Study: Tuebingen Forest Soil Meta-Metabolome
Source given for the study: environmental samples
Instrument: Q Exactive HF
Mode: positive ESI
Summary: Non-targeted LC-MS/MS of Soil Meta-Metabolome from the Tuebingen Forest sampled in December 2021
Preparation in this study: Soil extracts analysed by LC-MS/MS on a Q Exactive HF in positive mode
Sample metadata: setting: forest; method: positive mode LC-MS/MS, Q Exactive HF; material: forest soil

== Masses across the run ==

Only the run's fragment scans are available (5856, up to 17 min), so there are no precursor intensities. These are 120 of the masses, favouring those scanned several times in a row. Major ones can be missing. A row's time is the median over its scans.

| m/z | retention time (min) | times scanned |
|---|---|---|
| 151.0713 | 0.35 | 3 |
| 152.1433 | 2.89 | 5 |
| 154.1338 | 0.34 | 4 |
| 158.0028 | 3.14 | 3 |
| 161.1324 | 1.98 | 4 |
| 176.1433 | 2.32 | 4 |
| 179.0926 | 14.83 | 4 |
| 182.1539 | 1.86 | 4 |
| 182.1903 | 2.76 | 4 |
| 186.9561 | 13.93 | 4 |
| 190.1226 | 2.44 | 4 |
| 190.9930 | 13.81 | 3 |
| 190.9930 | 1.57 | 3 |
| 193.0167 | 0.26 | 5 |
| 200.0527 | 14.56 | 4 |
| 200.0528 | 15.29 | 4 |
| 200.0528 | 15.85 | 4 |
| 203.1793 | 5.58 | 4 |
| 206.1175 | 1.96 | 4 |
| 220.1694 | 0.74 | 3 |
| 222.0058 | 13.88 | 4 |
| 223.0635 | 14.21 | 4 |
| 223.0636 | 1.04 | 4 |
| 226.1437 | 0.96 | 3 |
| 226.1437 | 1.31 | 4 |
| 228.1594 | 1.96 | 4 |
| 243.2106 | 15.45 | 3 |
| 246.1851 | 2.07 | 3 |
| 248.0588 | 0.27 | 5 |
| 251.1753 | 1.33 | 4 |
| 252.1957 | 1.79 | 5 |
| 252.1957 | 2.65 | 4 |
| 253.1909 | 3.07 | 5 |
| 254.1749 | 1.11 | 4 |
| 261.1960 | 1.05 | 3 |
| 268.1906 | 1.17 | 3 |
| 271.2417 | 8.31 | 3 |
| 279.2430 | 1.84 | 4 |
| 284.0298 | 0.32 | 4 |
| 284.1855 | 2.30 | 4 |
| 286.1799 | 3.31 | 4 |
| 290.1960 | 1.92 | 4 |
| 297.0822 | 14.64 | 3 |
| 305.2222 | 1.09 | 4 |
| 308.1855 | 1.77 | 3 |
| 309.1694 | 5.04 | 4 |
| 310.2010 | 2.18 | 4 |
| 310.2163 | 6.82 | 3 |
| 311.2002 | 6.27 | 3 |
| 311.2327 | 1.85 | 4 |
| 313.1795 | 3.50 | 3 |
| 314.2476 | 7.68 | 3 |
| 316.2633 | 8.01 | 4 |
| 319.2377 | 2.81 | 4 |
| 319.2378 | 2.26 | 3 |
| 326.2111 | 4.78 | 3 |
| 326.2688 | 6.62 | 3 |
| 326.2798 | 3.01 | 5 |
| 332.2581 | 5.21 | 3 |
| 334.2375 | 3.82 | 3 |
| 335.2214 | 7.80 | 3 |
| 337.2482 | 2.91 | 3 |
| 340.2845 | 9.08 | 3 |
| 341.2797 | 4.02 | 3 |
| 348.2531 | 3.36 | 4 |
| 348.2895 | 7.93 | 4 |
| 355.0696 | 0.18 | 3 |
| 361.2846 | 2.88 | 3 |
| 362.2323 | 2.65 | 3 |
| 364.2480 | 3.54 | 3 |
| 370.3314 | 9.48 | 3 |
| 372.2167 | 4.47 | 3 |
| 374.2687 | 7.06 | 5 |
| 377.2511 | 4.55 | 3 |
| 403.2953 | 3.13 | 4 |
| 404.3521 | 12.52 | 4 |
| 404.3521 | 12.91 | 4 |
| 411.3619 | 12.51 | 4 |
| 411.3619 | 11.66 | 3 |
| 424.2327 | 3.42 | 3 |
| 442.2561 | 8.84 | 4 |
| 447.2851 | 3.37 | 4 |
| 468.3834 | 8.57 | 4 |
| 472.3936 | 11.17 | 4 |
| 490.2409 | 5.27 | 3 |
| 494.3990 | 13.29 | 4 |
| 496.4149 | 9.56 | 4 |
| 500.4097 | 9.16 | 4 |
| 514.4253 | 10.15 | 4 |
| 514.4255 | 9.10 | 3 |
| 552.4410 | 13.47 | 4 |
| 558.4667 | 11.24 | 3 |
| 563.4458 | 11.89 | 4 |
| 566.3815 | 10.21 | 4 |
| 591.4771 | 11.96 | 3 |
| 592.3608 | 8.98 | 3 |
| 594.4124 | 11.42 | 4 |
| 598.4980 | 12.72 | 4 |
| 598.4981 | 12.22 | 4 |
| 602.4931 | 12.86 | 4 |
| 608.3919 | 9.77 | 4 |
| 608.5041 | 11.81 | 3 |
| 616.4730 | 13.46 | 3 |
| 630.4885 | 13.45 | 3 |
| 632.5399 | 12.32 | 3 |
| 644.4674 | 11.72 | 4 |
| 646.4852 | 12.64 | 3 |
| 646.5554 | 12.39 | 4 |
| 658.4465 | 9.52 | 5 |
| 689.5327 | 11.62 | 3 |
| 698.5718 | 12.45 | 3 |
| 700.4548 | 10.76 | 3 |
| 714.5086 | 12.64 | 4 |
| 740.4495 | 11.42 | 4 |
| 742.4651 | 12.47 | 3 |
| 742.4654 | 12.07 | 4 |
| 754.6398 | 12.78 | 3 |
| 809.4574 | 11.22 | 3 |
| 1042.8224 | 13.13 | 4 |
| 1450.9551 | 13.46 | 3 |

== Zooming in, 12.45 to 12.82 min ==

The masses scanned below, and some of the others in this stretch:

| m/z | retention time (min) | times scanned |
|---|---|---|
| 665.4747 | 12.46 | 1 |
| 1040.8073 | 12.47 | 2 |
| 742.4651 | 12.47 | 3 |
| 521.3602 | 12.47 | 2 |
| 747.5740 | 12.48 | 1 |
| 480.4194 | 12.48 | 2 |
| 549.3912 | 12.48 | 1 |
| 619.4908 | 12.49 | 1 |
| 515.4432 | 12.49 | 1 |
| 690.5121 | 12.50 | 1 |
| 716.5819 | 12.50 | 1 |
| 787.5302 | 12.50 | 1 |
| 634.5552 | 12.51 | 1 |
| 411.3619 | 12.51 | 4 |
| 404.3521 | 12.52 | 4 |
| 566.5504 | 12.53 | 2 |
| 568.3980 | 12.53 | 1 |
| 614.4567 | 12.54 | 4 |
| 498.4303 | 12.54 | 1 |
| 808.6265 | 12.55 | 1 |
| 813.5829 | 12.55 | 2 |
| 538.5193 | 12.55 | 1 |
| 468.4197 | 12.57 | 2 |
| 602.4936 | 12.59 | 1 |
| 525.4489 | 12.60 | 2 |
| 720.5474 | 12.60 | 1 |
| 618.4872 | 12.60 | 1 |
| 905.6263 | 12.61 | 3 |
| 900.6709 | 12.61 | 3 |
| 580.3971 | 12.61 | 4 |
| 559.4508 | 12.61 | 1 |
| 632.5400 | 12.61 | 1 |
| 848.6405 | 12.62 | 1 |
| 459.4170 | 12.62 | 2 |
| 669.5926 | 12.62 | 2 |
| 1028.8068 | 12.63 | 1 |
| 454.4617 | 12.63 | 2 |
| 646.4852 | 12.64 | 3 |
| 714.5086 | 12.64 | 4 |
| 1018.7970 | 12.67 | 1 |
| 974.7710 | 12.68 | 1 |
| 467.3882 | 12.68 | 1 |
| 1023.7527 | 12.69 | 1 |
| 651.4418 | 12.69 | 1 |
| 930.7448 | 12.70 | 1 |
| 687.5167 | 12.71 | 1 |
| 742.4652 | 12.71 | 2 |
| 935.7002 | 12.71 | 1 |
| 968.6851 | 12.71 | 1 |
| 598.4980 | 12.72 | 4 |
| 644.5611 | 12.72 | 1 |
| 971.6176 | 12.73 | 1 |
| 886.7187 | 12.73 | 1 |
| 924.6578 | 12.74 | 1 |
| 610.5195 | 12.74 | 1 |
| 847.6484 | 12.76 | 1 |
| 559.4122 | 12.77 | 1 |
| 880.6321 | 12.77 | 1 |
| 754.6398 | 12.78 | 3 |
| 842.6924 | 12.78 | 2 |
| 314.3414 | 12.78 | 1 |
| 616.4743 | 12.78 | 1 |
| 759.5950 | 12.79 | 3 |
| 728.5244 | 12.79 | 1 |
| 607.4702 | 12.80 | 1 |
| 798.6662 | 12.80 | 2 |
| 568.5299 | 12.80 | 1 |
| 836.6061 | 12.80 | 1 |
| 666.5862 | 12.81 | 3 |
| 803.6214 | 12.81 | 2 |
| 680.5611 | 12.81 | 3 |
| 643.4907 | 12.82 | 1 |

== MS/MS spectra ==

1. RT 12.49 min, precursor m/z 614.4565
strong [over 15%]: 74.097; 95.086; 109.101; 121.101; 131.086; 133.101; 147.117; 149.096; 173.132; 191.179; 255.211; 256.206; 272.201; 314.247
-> Formula candidates: C41H60NO3+ 0.81. If C41H60NO3+: peaks explained: 272.201 C18H26NO+, 256.206 C18H26N+.

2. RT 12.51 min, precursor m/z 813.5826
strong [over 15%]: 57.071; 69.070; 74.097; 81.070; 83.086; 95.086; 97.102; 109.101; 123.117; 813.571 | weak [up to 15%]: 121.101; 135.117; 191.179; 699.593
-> Small ions: 109.101 C8H13+, 97.102 C7H13+, 95.086 C7H11+, 83.086 C6H11+, 81.070 C6H9+.

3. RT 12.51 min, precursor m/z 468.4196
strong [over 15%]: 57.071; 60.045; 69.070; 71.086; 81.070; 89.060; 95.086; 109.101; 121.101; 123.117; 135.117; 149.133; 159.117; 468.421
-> Small ions: 109.101 C8H13+, 95.086 C7H11+, 89.060 C4H9O2+.

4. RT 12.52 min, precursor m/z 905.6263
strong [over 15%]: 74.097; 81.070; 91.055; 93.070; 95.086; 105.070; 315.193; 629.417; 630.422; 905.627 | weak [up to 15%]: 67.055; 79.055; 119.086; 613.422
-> Small ions: 105.070 C8H9+, 95.086 C7H11+, 93.070 C7H9+, 91.055 C7H7+, 81.070 C6H9+.

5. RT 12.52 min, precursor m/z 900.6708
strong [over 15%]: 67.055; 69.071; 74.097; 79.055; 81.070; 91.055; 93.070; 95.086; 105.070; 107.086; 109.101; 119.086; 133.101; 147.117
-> Small ions: 95.086 C7H11+, 93.070 C7H9+, 91.055 C7H7+, 81.070 C6H9+, 79.055 C6H7+.

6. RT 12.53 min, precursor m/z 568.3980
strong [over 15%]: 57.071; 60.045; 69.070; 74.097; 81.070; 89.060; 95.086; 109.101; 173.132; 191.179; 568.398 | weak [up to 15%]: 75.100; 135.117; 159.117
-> Small ions: 109.101 C8H13+, 95.086 C7H11+, 89.060 C4H9O2+, 81.070 C6H9+, 74.097 C4H12N+.

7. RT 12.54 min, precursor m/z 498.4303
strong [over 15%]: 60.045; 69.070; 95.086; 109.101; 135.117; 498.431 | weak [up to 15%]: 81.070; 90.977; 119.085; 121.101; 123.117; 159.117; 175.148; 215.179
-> Ion formula C33H56NO2+; adduct and structure open. Confidence 0.99.

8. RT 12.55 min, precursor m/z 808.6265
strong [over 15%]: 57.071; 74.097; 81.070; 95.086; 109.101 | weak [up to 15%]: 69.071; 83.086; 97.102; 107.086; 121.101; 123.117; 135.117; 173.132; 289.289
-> Small ions: 109.101 C8H13+, 97.102 C7H13+, 95.086 C7H11+, 83.086 C6H11+, 81.070 C6H9+.

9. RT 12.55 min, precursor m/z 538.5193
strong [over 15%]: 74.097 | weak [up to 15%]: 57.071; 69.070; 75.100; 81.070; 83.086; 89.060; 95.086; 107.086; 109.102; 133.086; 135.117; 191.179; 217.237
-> Peaks explained: 191.179 C14H23+, 109.102 C8H13+, 95.086 C7H11+, 81.070 C6H9+, 74.097 C4H12N+, 57.071 C4H9+. Ion formula probably C34H68NO3+. Confidence 0.84.

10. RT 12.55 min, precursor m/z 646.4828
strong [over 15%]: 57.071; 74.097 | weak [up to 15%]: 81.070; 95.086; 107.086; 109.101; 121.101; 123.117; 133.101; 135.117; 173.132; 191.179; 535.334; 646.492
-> Ion formula probably C42H64NO4+. A better scan would help confirm this. Confidence 0.90.

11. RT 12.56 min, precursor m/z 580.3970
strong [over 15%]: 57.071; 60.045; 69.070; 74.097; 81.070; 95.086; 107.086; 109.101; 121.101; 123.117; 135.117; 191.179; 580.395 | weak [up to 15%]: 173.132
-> Small ions: 109.101 C8H13+, 107.086 C8H11+, 95.086 C7H11+, 81.070 C6H9+.

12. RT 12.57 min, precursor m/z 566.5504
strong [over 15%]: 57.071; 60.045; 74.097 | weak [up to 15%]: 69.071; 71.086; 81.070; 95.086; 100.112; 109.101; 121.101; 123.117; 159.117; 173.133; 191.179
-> Ion formula probably C36H72NO3+. The call may need more than this one scan. Confidence 0.76.

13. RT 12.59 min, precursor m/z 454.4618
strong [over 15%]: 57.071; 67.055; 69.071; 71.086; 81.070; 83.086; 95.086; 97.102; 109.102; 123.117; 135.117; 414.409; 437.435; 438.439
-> Precursor loses NH3 to 437.435. Fragment formulas: 437.435 C29H57O2+, 95.086 C7H11+, 81.070 C6H9+, 57.071 C4H9+. Ion formula probably C29H60NO2+. Confidence 0.79.

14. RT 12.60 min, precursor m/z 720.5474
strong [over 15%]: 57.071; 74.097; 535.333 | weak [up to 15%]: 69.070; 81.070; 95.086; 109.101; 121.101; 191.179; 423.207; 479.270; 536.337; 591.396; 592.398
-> Ion formula probably C46H75NO3P+. Confidence 0.58.

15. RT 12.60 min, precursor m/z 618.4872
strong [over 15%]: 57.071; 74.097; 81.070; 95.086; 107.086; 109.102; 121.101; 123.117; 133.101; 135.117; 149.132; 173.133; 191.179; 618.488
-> Assigned ions: 191.179 C14H23+, 109.102 C8H13+, 95.086 C7H11+, 81.070 C6H9+, 74.097 C4H12N+, 57.071 C4H9+. Ion formula probably C41H64NO3+. Confidence 0.60.

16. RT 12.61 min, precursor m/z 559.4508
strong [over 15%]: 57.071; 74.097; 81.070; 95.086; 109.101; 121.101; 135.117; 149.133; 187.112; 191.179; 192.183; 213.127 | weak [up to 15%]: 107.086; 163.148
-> Fragment formulas: 191.179 C14H23+, 187.112 C13H15O+, 95.086 C7H11+. Level 4: C39H59O2+.

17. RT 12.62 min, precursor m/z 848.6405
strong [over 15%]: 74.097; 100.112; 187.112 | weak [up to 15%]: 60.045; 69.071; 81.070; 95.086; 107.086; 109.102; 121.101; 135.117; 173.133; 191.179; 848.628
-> Small ions: 109.102 C8H13+, 107.086 C8H11+, 100.112 C6H14N+, 95.086 C7H11+, 81.070 C6H9+.

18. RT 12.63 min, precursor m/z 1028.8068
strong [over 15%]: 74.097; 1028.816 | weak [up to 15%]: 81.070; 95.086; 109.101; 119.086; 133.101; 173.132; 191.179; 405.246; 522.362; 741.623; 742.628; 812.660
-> Small ions: 119.086 C9H11+, 109.101 C8H13+, 95.086 C7H11+.

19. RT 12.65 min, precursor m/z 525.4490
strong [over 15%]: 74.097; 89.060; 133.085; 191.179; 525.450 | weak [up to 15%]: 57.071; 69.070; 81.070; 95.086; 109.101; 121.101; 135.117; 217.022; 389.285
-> Small ions: 109.101 C8H13+, 95.086 C7H11+, 89.060 C4H9O2+.

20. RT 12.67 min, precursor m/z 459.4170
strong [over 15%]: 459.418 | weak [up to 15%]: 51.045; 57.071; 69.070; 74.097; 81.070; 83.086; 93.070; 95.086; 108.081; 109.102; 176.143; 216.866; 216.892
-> C29H56NaO2+; most likely C29H56O2 as [M+Na]+. No structure assigned. Another ion of the same compound would help confirm this. Confidence 0.73.

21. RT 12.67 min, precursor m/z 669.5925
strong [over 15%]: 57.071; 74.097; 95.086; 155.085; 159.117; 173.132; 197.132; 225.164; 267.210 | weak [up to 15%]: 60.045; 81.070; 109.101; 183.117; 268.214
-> Small ions: 155.085 C12H11+, 109.101 C8H13+, 95.086 C7H11+, 81.070 C6H9+.

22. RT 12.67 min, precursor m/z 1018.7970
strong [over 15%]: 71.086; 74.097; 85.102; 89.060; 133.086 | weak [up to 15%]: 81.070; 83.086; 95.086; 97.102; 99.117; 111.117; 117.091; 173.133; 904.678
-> Small ions: 117.091 C6H13O2+, 99.117 C7H15+, 97.102 C7H13+, 89.060 C4H9O2+, 85.102 C6H13+.

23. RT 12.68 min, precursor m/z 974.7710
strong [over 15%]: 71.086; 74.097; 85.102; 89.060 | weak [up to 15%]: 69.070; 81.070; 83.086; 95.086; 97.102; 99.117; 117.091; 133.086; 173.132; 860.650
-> Small ions: 117.091 C6H13O2+, 99.117 C7H15+, 97.102 C7H13+, 89.060 C4H9O2+, 85.102 C6H13+.

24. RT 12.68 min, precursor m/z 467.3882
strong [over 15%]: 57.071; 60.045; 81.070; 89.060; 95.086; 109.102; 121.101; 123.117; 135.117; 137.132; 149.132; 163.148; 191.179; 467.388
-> C32H51O2+; most likely C32H50O2 as [M+H]+. No structure assigned. Confidence 0.77. Likely class: Prenol lipids.

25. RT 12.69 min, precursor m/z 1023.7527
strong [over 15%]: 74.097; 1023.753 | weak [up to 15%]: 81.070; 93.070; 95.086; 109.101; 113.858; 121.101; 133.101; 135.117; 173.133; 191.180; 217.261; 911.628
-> Small ions: 109.101 C8H13+, 95.086 C7H11+, 93.070 C7H9+.

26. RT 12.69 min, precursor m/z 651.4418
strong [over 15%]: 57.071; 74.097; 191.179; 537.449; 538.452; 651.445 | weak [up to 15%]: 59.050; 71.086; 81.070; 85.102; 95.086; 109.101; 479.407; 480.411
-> Small ions: 109.101 C8H13+, 95.086 C7H11+, 85.102 C6H13+, 81.070 C6H9+.

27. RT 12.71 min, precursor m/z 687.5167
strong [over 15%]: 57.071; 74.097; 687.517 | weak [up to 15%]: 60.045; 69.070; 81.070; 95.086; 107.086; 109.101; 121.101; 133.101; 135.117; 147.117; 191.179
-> Small ions: 109.101 C8H13+, 95.086 C7H11+, 81.070 C6H9+.

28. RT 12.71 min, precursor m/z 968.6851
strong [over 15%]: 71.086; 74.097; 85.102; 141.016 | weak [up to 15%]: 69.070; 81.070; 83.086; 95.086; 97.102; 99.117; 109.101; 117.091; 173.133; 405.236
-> Small ions: 97.102 C7H13+, 95.086 C7H11+, 85.102 C6H13+, 81.070 C6H9+, 74.097 C4H12N+.

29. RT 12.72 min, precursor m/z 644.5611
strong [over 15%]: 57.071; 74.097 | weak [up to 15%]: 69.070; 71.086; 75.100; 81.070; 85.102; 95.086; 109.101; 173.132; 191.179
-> Small ions: 109.101 C8H13+, 95.086 C7H11+, 85.102 C6H13+, 81.070 C6H9+, 74.097 C4H12N+.

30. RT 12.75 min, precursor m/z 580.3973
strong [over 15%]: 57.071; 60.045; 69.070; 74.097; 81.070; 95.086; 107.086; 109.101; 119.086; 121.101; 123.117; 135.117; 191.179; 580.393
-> Small ions: 109.101 C8H13+, 107.086 C8H11+, 95.086 C7H11+, 81.070 C6H9+, 74.097 C4H12N+.

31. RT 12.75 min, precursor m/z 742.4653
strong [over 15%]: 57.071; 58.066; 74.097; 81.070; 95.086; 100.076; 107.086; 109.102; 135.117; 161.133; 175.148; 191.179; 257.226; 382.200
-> Small ions: 109.102 C8H13+, 107.086 C8H11+, 100.076 C5H10NO+, 95.086 C7H11+, 81.070 C6H9+.

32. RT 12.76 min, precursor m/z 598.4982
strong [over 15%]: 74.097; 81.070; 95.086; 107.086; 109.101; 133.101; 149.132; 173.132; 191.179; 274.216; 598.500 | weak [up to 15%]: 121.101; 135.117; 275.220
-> Small ions: 109.101 C8H13+, 107.086 C8H11+, 95.086 C7H11+, 81.070 C6H9+.

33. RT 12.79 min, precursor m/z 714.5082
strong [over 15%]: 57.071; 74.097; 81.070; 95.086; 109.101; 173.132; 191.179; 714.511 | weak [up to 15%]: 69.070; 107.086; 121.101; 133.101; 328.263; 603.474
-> Small ions: 109.101 C8H13+, 107.086 C8H11+, 95.086 C7H11+, 81.070 C6H9+.

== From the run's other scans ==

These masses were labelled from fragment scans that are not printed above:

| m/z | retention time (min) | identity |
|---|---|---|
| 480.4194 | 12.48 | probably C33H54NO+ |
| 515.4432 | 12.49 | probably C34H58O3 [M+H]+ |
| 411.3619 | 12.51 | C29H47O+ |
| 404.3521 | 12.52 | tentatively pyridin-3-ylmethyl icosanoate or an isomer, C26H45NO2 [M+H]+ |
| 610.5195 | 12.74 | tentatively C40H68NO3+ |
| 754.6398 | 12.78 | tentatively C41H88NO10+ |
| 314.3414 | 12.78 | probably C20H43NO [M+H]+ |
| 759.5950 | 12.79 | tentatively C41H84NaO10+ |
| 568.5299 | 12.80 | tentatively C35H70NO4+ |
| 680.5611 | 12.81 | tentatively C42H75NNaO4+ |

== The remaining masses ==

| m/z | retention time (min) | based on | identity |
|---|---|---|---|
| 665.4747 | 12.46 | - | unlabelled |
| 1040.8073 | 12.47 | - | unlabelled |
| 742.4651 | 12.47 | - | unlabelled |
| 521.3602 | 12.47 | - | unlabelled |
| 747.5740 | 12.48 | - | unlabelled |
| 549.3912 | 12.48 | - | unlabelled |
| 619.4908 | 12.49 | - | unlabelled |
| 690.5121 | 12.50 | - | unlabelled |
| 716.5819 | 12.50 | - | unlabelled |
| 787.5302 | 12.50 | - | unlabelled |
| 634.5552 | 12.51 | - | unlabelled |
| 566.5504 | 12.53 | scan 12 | tentatively C36H72NO3+ |
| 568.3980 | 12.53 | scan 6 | unlabelled |
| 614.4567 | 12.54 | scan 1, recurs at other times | unlabelled (perhaps background, or a peak's tail) |
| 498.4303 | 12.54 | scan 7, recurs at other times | C33H56NO2+ (perhaps background, or a peak's tail) |
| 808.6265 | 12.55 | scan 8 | unlabelled |
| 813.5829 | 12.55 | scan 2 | unlabelled |
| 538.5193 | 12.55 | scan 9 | tentatively C34H68NO3+ |
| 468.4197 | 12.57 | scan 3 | unlabelled |
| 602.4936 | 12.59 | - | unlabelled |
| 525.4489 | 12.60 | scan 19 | unlabelled |
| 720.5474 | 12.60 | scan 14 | tentatively C46H75NO3P+ |
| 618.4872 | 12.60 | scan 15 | tentatively C41H64NO3+ |
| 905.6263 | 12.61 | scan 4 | unlabelled |
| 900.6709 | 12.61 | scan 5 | unlabelled |
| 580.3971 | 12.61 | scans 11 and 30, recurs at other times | unlabelled (perhaps background, or a peak's tail) |
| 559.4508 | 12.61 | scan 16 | C39H59O2+ |
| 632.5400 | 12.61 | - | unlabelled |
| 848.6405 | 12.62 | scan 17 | unlabelled |
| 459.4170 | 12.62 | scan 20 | probably C29H56O2 [M+Na]+ |
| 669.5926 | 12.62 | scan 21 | unlabelled |
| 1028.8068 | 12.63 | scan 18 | unlabelled |
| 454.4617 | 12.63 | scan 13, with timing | probably [M+NH4]+ of the molecule that gives 459.4170 (C29H56O2) |
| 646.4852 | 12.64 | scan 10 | tentatively C42H64NO4+ |
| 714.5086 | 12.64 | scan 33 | unlabelled |
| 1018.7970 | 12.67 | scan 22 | unlabelled |
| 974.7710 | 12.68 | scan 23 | unlabelled |
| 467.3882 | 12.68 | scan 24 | probably C32H50O2 [M+H]+ |
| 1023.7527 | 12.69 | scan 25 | unlabelled |
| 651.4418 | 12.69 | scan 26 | unlabelled |
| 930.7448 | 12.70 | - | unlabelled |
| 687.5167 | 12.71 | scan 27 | unlabelled |
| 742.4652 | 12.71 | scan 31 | unlabelled |
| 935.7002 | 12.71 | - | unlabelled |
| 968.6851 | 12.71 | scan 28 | unlabelled |
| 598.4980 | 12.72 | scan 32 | unlabelled |
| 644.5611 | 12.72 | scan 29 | unlabelled |
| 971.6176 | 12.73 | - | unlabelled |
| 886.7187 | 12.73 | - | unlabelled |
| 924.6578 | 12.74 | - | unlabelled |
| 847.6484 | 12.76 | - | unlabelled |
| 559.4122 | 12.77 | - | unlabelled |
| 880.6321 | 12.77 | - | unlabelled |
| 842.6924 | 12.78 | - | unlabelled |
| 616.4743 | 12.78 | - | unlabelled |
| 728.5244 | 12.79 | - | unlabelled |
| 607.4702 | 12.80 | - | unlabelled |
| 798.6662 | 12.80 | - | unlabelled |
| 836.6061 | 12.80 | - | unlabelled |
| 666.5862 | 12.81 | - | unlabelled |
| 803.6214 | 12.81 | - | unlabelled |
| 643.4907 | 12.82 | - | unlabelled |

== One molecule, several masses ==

- At 12.62 min, 2 masses probably come from one molecule, C29H56O2: 459.4170 [M+Na]+ and 454.4617 [M+NH4]+.